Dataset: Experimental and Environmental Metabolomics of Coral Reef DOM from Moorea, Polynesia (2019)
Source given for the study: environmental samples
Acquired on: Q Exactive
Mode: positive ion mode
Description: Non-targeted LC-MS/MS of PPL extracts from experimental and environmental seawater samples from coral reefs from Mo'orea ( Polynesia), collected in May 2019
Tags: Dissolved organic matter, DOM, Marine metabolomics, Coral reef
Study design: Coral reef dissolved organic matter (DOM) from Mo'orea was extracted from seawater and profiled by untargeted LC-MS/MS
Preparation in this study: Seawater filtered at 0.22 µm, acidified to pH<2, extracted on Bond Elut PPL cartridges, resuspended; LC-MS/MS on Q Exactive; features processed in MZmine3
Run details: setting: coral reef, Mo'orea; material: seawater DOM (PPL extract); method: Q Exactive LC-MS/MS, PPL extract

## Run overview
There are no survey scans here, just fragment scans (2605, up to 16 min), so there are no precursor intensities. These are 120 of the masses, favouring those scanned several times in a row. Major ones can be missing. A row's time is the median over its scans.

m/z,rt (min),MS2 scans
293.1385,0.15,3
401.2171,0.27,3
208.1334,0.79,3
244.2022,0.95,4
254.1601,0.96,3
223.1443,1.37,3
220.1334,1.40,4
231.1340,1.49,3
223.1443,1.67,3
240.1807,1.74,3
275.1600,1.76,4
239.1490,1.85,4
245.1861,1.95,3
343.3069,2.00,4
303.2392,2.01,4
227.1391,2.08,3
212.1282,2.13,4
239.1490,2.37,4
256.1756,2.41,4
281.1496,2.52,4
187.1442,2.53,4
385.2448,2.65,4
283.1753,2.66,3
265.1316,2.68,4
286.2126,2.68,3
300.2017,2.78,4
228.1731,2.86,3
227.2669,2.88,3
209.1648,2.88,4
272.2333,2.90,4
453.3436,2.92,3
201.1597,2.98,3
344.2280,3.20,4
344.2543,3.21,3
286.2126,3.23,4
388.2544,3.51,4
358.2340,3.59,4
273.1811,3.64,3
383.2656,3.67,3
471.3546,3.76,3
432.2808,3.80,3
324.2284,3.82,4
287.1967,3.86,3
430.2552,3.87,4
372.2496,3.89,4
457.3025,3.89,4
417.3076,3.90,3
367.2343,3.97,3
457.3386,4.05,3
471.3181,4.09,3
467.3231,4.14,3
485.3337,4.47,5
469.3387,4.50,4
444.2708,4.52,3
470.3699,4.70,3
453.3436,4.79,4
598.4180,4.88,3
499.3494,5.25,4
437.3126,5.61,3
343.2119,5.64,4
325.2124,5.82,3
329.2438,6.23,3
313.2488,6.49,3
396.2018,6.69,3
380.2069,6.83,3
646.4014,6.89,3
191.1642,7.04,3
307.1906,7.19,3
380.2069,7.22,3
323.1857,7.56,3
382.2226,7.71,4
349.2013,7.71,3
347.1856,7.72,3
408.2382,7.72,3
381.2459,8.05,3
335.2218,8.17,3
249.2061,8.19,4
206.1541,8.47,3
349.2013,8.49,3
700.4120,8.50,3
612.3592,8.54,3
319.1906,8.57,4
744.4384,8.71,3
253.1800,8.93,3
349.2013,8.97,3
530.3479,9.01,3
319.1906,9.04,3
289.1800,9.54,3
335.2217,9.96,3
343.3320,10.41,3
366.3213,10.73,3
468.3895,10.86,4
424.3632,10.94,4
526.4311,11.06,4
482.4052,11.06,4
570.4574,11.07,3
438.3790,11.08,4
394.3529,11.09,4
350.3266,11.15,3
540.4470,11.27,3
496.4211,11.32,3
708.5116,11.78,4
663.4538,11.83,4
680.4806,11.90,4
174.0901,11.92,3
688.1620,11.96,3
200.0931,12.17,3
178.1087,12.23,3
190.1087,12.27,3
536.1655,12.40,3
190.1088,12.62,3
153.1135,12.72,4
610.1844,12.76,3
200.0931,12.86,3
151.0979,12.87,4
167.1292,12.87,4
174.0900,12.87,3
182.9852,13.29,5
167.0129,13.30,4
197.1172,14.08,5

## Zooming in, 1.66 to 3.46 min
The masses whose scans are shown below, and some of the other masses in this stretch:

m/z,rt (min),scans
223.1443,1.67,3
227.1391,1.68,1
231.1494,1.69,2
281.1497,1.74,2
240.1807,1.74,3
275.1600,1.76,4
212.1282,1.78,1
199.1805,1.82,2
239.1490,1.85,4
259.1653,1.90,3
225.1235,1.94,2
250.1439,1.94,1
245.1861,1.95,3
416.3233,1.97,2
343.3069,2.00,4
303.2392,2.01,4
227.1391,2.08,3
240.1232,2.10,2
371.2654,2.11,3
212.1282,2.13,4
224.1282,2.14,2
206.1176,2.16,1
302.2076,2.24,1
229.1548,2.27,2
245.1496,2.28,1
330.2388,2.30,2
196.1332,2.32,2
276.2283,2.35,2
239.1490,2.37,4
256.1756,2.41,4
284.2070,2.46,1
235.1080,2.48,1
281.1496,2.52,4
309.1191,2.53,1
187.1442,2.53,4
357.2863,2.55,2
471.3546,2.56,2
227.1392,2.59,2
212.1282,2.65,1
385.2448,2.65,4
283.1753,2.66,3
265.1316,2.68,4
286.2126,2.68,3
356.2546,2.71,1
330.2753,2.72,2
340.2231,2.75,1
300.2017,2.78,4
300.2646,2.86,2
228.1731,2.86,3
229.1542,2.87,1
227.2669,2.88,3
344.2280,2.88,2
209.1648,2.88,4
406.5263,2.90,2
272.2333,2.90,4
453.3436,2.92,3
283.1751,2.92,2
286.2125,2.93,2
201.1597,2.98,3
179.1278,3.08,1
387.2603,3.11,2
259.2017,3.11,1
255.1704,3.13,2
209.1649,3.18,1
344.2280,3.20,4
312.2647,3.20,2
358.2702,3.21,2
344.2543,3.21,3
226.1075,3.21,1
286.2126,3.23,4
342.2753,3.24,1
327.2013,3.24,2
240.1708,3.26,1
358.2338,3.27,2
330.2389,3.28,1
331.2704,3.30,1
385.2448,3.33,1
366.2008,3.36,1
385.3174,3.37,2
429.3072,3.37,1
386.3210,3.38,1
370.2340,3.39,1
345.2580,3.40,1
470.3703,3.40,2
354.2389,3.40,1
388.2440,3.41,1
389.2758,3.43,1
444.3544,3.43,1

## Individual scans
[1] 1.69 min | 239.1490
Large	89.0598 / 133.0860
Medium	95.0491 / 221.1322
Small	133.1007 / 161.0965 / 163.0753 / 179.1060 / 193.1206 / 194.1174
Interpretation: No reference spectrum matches. Ranked ion formulas (unconfirmed): C10H23O6+ 0.42. Small ions: 133.0860 C6H13O3+, 89.0598 C4H9O2+. Commonly read as 133.0860 (polyethylene glycol unit), 89.0598 (polyethylene glycol unit), though other structures fit.

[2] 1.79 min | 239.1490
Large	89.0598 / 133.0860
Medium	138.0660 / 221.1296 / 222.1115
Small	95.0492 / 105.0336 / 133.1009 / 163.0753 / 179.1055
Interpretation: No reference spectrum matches. Ranked ion formulas (unconfirmed): C10H23O6+ 0.49. Small ions: 138.0660 C6H8N3O+, 133.0860 C6H13O3+, 89.0598 C4H9O2+. Commonly read as 133.0860 (polyethylene glycol unit), 89.0598 (polyethylene glycol unit), though other structures fit.

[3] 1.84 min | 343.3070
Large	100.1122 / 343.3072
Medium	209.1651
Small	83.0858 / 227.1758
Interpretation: [M+H]+ of C18H38N4O2; best candidate, uncertain: N,N'-bis(6-aminohexyl)hexanediamide, NCCCCCCNC(=O)CCCCC(=O)NCCCCCCN. Estimated probability 0.58.
Ranked candidates for C18H38N4O2 [M+H]+: 58% N,N'-bis(6-aminohexyl)hexanediamide, NCCCCCCNC(=O)CCCCC(=O)NCCCCCCN; 42% other

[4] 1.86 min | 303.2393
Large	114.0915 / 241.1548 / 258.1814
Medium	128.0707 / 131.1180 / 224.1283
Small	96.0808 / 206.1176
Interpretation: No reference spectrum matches. Ranked ion formulas (unconfirmed): C14H31N4O3+ 0.52. Top candidate: [M+H]+ of C14H30N4O3. Neutral losses: C2H7N to 258.1814. Small ions: 131.1180 C6H15N2O+, 128.0707 C6H10NO2+, 114.0915 C6H12NO+, 96.0808 C6H10N+.

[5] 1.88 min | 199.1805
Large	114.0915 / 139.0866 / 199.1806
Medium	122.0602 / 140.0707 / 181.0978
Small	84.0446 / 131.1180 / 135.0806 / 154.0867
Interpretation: Fragments: 131.1180 C6H15N2O+, 114.0915 C6H12NO+, 84.0446 C4H6NO+. Likely CC(=O)NCCCCNC1CCCC1 or a close isomer (C11H22N2O, [M+H]+).

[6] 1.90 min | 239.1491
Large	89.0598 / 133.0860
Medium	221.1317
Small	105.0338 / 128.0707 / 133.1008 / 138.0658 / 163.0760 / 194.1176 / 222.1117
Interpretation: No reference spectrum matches. Ranked ion formulas (unconfirmed): C10H23O6+ 0.51. Top candidate: [M+H]+ of C10H22O6. If C10H23O6+: fragment formulas: 133.0860 C6H13O3+, 105.0338 C7H5O+, 89.0598 C4H9O2+.

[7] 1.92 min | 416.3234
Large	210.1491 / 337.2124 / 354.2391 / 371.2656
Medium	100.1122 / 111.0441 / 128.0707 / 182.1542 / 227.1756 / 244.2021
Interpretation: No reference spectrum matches. No formula scored well. Neutral losses: C2H7N to 371.2656. Small ions: 128.0707 C6H10NO2+, 111.0441 C6H7O2+, 100.1122 C6H14N+.

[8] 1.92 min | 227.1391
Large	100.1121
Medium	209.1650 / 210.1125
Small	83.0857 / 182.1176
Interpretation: C11H19N2O3+; most likely C11H18N2O3 as [M+H]+. No structure assigned. Estimated probability 0.76.

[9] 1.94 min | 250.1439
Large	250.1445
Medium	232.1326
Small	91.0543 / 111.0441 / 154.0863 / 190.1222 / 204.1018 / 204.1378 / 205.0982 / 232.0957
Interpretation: Composition C14H20NO3+; not identified further. Estimated probability 0.99.

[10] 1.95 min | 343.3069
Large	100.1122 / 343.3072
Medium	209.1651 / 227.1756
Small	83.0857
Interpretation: [M+H]+ of C18H38N4O2; best candidate, uncertain: N,N'-bis(6-aminohexyl)hexanediamide, NCCCCCCNC(=O)CCCCC(=O)NCCCCCCN. Estimated probability 0.58.
Ranked candidates for C18H38N4O2 [M+H]+: 58% N,N'-bis(6-aminohexyl)hexanediamide, NCCCCCCNC(=O)CCCCC(=O)NCCCCCCN; 42% other

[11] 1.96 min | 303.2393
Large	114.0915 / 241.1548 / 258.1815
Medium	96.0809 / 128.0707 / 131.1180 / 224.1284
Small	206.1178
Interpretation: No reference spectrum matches. Ranked ion formulas (unconfirmed): C14H31N4O3+ 0.53. Top candidate: [M+H]+ of C14H30N4O3. Neutral losses: C2H7N to 258.1815. Small ions: 131.1180 C6H15N2O+, 128.0707 C6H10NO2+, 114.0915 C6H12NO+, 96.0809 C6H10N+.

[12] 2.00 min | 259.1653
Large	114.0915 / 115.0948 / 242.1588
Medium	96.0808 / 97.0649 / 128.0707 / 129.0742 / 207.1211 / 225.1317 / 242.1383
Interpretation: Assigned product ions: 242.1383 C12H20NO4+, 128.0707 C6H10NO2+, 114.0915 C6H12NO+, 97.0649 C6H9O+, 96.0808 C6H10N+. C12H23N2O4+; most likely C12H22N2O4 as [M+H]+. No structure assigned.

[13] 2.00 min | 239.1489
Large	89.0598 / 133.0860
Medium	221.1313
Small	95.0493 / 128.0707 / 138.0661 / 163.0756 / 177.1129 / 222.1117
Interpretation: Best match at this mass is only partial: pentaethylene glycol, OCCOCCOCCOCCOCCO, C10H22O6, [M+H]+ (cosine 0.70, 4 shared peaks). Ranked ion formulas (unconfirmed): C10H23O6+ 0.68. Top candidate: [M+H]+ of C10H22O6. If C10H23O6+: peaks explained: 177.1129 C8H17O4+, 133.0860 C6H13O3+, 95.0493 C6H7O+, 89.0598 C4H9O2+.

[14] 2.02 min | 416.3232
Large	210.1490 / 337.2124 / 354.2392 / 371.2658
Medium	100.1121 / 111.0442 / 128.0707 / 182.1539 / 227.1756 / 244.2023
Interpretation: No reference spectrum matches. No formula scored well. Neutral losses: C2H7N to 371.2658. Small ions: 128.0707 C6H10NO2+, 111.0442 C6H7O2+, 100.1121 C6H14N+.

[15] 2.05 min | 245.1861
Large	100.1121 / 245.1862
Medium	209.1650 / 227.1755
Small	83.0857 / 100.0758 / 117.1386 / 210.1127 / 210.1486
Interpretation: C12H25N2O3+; most likely C12H24N2O3 as [M+H]+. No structure assigned. Estimated probability 0.98.
Ranked candidates for C12H24N2O3 [M+H]+: 22% 6-(6-aminohexylamino)-6-oxohexanoic acid, NCCCCCCNC(=O)CCCCC(=O)O (in silico); 78% other

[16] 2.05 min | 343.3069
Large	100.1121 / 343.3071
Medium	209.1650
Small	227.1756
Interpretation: [M+H]+ of C18H38N4O2; best candidate, uncertain: N,N'-bis(6-aminohexyl)hexanediamide, NCCCCCCNC(=O)CCCCC(=O)NCCCCCCN. Estimated probability 0.58.
Ranked candidates for C18H38N4O2 [M+H]+: 58% N,N'-bis(6-aminohexyl)hexanediamide, NCCCCCCNC(=O)CCCCC(=O)NCCCCCCN; 42% other

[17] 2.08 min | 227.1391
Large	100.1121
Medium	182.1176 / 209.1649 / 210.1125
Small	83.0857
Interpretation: C11H19N2O3+; most likely C11H18N2O3 as [M+H]+. No structure assigned. Estimated probability 0.76.

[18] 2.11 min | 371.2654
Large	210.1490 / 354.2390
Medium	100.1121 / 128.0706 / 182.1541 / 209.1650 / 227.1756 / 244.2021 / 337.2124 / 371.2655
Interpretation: Assigned product ions: 354.2390 C18H32N3O4+, 210.1490 C12H20NO2+. Likely N'-[6-[(6-amino-6-oxohexanoyl)amino]hexyl]hexanediamide, NC(=O)CCCCC(=O)NCCCCCCNC(=O)CCCCC(N)=O (C18H34N4O4, [M+H]+). Estimated probability 0.76.
Ranked candidates for C18H34N4O4 [M+H]+: 76% N'-[6-[(6-amino-6-oxohexanoyl)amino]hexyl]hexanediamide, NC(=O)CCCCC(=O)NCCCCCCNC(=O)CCCCC(N)=O; 24% other

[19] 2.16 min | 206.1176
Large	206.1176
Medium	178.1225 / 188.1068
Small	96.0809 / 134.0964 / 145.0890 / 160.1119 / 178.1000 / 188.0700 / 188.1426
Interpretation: Composition C12H16NO2+; not identified further. Estimated probability 0.96.

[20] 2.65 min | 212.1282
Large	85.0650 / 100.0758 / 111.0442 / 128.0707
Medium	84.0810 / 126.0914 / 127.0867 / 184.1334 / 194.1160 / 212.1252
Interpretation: Assigned ions: 184.1334 C10H18NO2+, 128.0707 C6H10NO2+, 111.0442 C6H7O2+, 100.0758 C5H10NO+, 85.0650 C5H9O+, 84.0810 C5H10N+. Composition C11H18NO3+; not identified further. Estimated probability 1.00.

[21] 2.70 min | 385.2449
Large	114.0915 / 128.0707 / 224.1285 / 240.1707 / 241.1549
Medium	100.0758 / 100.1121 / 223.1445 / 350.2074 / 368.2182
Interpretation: Fragment formulas: 241.1549 C12H21N2O3+, 240.1707 C12H22N3O2+, 224.1285 C12H18NO3+, 128.0707 C6H10NO2+, 114.0915 C6H12NO+, 100.1121 C6H14N+. C18H33N4O5+; most likely C18H32N4O5 as [M+H]+. No structure assigned. Estimated probability 0.72.

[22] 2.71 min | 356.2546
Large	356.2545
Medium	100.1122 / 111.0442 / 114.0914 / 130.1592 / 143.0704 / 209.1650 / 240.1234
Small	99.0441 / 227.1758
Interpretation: Best ion formula, uncertain: C18H34N3O4+. Estimated probability 0.72.

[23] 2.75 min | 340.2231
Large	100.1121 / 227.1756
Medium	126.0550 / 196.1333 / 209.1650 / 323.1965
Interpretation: Fragment formulas: 227.1756 C12H23N2O2+, 209.1650 C12H21N2O+, 196.1333 C11H18NO2+, 100.1121 C6H14N+. Best ion formula, uncertain: C17H30N3O4+. Estimated probability 0.69.

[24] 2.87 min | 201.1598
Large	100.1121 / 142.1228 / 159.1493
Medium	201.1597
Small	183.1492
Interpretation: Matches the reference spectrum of N,n'-diacetyl-1,6-diaminohexane. Formula C10H20N2O2, ion [M+H]+, structure CC(=O)NCCCCCCNC(C)=O. Regioisomers cannot be ruled out by MS2. Belongs to Organic acids and derivatives / Carboxylic acids and derivatives.

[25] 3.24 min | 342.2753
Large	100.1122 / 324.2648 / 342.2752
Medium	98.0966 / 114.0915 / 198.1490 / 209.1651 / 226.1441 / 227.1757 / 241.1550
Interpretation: C18H36N3O3+; most likely C18H35N3O3 as [M+H]+. No structure assigned. Estimated probability 0.88. Class: Fatty Acyls.

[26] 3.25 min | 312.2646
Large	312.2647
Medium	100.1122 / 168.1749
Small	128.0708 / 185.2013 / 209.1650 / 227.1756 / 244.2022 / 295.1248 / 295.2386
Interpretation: Composition C17H34N3O2+; not identified further. Estimated probability 0.97.

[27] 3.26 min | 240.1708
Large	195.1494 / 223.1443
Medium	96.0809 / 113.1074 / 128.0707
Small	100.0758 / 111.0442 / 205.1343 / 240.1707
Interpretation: Composition C12H22N3O2+; not identified further. Estimated probability 1.00.
Ranked candidates for C12H21N3O2 [M+H]+: 15% N#CCCCCCNC(=O)CCCCC(N)=O (in silico); 85% other

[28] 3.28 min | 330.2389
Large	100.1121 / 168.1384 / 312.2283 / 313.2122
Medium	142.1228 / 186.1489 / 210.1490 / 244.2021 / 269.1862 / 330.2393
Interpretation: C16H32N3O4+; most likely C16H31N3O4 as [M+H]+. No structure assigned. Estimated probability 0.85.

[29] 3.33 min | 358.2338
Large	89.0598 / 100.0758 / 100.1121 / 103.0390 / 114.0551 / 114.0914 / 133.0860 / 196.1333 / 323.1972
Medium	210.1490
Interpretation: Fragment formulas: 196.1333 C11H18NO2+, 114.0914 C6H12NO+, 103.0390 C4H7O3+. C17H32N3O5+; most likely C17H31N3O5 as [M+H]+. No structure assigned. Estimated probability 0.77.

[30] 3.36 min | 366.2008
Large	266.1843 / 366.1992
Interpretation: Best ion formula, uncertain: C16H29N3NaO5+. Another ion of the same compound would help confirm this. Estimated probability 0.87.

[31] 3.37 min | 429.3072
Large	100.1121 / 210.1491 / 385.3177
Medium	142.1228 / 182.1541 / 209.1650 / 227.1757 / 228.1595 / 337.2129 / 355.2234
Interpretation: C21H41N4O5+; most likely C21H40N4O5 as [M+H]+. No structure assigned. Estimated probability 0.92.

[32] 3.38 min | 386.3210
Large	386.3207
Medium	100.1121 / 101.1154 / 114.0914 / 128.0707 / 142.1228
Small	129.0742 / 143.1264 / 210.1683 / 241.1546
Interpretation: C20H41N4O3+; most likely C20H40N4O3 as [M+H]+. No structure assigned. The selected precursor is its M+1 isotope peak. Estimated probability 0.83.

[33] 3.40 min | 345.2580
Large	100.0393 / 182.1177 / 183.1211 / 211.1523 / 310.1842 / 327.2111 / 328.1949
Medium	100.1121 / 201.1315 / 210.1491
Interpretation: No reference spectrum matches. No formula scored well. Small ions: 100.1121 C6H14N+, 100.0393 C4H6NO2+.

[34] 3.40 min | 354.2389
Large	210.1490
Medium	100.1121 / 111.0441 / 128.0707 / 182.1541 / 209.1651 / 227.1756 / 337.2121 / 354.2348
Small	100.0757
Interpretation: Composition C18H32N3O4+; not identified further. Estimated probability 0.99.

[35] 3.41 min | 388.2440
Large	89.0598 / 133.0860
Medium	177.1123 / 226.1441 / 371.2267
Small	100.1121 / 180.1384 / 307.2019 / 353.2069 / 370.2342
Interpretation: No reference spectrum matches. No formula scored well. Small ions: 133.0860 C6H13O3+, 100.1121 C6H14N+, 89.0598 C4H9O2+. Commonly read as 133.0860 (polyethylene glycol unit), 89.0598 (polyethylene glycol unit), though other structures fit.

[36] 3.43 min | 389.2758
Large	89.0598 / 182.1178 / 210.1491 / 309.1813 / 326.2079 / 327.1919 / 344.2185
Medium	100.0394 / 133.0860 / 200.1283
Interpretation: Best ion formula, uncertain: C18H37N4O5+. Another ion of the same compound would help confirm this. Estimated probability 0.80.

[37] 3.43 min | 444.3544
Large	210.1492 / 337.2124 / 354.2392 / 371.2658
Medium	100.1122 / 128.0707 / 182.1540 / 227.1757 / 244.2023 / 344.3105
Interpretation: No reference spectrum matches. No formula scored well. Small ions: 128.0707 C6H10NO2+, 100.1122 C6H14N+.

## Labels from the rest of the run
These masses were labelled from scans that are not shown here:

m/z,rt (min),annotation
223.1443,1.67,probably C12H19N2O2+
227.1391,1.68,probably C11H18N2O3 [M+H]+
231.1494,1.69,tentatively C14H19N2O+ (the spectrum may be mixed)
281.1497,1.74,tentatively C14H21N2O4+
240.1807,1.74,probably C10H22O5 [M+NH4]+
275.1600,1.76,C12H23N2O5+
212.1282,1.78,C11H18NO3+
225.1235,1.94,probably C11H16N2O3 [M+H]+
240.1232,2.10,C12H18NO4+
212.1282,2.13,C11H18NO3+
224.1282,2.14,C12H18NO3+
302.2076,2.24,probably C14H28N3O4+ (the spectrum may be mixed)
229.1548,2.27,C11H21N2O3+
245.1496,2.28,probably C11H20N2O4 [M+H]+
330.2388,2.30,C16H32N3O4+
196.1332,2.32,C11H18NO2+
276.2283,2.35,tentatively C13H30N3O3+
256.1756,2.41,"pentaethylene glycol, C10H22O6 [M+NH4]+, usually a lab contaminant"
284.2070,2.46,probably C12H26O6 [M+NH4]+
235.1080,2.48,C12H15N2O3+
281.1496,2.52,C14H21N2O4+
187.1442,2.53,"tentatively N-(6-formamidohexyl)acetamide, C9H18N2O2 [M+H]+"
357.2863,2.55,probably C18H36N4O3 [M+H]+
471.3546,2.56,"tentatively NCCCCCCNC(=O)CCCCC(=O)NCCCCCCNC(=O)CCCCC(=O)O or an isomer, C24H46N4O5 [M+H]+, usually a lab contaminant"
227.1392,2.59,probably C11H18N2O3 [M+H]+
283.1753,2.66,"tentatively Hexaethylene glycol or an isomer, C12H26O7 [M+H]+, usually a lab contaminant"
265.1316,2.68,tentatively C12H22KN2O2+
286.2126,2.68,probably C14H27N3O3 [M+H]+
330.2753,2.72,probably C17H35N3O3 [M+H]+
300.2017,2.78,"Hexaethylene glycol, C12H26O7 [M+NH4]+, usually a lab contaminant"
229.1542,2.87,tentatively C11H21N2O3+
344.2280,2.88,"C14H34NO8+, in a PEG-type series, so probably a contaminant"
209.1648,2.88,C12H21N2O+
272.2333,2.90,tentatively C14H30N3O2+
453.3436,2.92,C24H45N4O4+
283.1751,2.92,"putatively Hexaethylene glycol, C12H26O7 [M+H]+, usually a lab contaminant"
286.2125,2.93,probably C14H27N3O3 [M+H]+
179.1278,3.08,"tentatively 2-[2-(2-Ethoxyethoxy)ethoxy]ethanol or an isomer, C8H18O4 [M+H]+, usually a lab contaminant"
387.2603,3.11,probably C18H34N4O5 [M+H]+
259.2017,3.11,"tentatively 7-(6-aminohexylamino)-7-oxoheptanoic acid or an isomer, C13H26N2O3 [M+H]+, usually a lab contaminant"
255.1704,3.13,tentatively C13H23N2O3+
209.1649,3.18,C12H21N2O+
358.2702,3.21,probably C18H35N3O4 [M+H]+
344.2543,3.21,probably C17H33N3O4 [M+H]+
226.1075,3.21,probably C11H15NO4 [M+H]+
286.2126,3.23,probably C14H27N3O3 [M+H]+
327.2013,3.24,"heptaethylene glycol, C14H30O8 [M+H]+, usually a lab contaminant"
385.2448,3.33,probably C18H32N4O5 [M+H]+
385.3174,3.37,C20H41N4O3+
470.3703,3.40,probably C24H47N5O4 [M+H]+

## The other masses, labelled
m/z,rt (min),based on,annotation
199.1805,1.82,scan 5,"likely CC(=O)NCCCCNC1CCCC1 or an isomer, C11H22N2O [M+H]+"
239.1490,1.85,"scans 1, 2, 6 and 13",unassigned
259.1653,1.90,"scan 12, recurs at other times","probably C12H22N2O4 [M+H]+ (perhaps background, or a peak's tail)"
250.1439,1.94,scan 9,C14H20NO3+
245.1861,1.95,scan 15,probably C12H24N2O3 [M+H]+
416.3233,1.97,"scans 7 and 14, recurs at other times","unassigned (perhaps background, or a peak's tail)"
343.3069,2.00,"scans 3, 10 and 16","tentatively N,N'-bis(6-aminohexyl)hexanediamide, C18H38N4O2 [M+H]+, usually a lab contaminant"
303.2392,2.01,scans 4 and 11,unassigned
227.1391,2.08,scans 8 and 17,probably C11H18N2O3 [M+H]+
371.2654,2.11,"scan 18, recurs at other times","likely N'-[6-[(6-amino-6-oxohexanoyl)amino]hexyl]hexanediamide, C18H34N4O4 [M+H]+, usually a lab contaminant (perhaps background, or a peak's tail)"
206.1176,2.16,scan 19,C12H16NO2+
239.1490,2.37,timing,"probably [M+H]+ of the molecule that gives 256.1756 (pentaethylene glycol), usually a lab contaminant"
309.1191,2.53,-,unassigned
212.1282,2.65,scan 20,C11H18NO3+
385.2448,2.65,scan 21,probably C18H32N4O5 [M+H]+
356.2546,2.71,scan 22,tentatively C18H34N3O4+
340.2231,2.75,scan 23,tentatively C17H30N3O4+
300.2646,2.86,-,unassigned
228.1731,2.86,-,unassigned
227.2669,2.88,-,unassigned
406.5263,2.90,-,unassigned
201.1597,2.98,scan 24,"putatively N,n'-diacetyl-1,6-diaminohexane, C10H20N2O2 [M+H]+"
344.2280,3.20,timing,"probably [M+NH4]+ of the molecule that gives 327.2013 (heptaethylene glycol), usually a lab contaminant"
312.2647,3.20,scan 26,C17H34N3O2+
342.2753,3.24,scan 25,probably C18H35N3O3 [M+H]+
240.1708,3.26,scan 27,C12H22N3O2+
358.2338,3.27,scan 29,probably C17H31N3O5 [M+H]+
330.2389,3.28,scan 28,probably C16H31N3O4 [M+H]+
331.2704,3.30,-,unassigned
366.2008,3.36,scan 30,tentatively C16H29N3NaO5+
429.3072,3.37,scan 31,probably C21H40N4O5 [M+H]+
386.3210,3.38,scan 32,perhaps an isotope peak of C20H41N4O3+
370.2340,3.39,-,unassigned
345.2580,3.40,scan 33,unassigned
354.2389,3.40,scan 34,C18H32N3O4+
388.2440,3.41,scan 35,unassigned
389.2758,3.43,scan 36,tentatively C18H37N4O5+
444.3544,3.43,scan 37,unassigned

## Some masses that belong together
- At 2.41 min, 2 masses probably come from one molecule, pentaethylene glycol (C10H22O6), usually a lab contaminant: 256.1756 [M+NH4]+ and 239.1490 [M+H]+.
- At 3.24 min, 2 masses probably come from one molecule, heptaethylene glycol (C14H30O8), usually a lab contaminant: 327.2013 [M+H]+ and 344.2280 [M+NH4]+.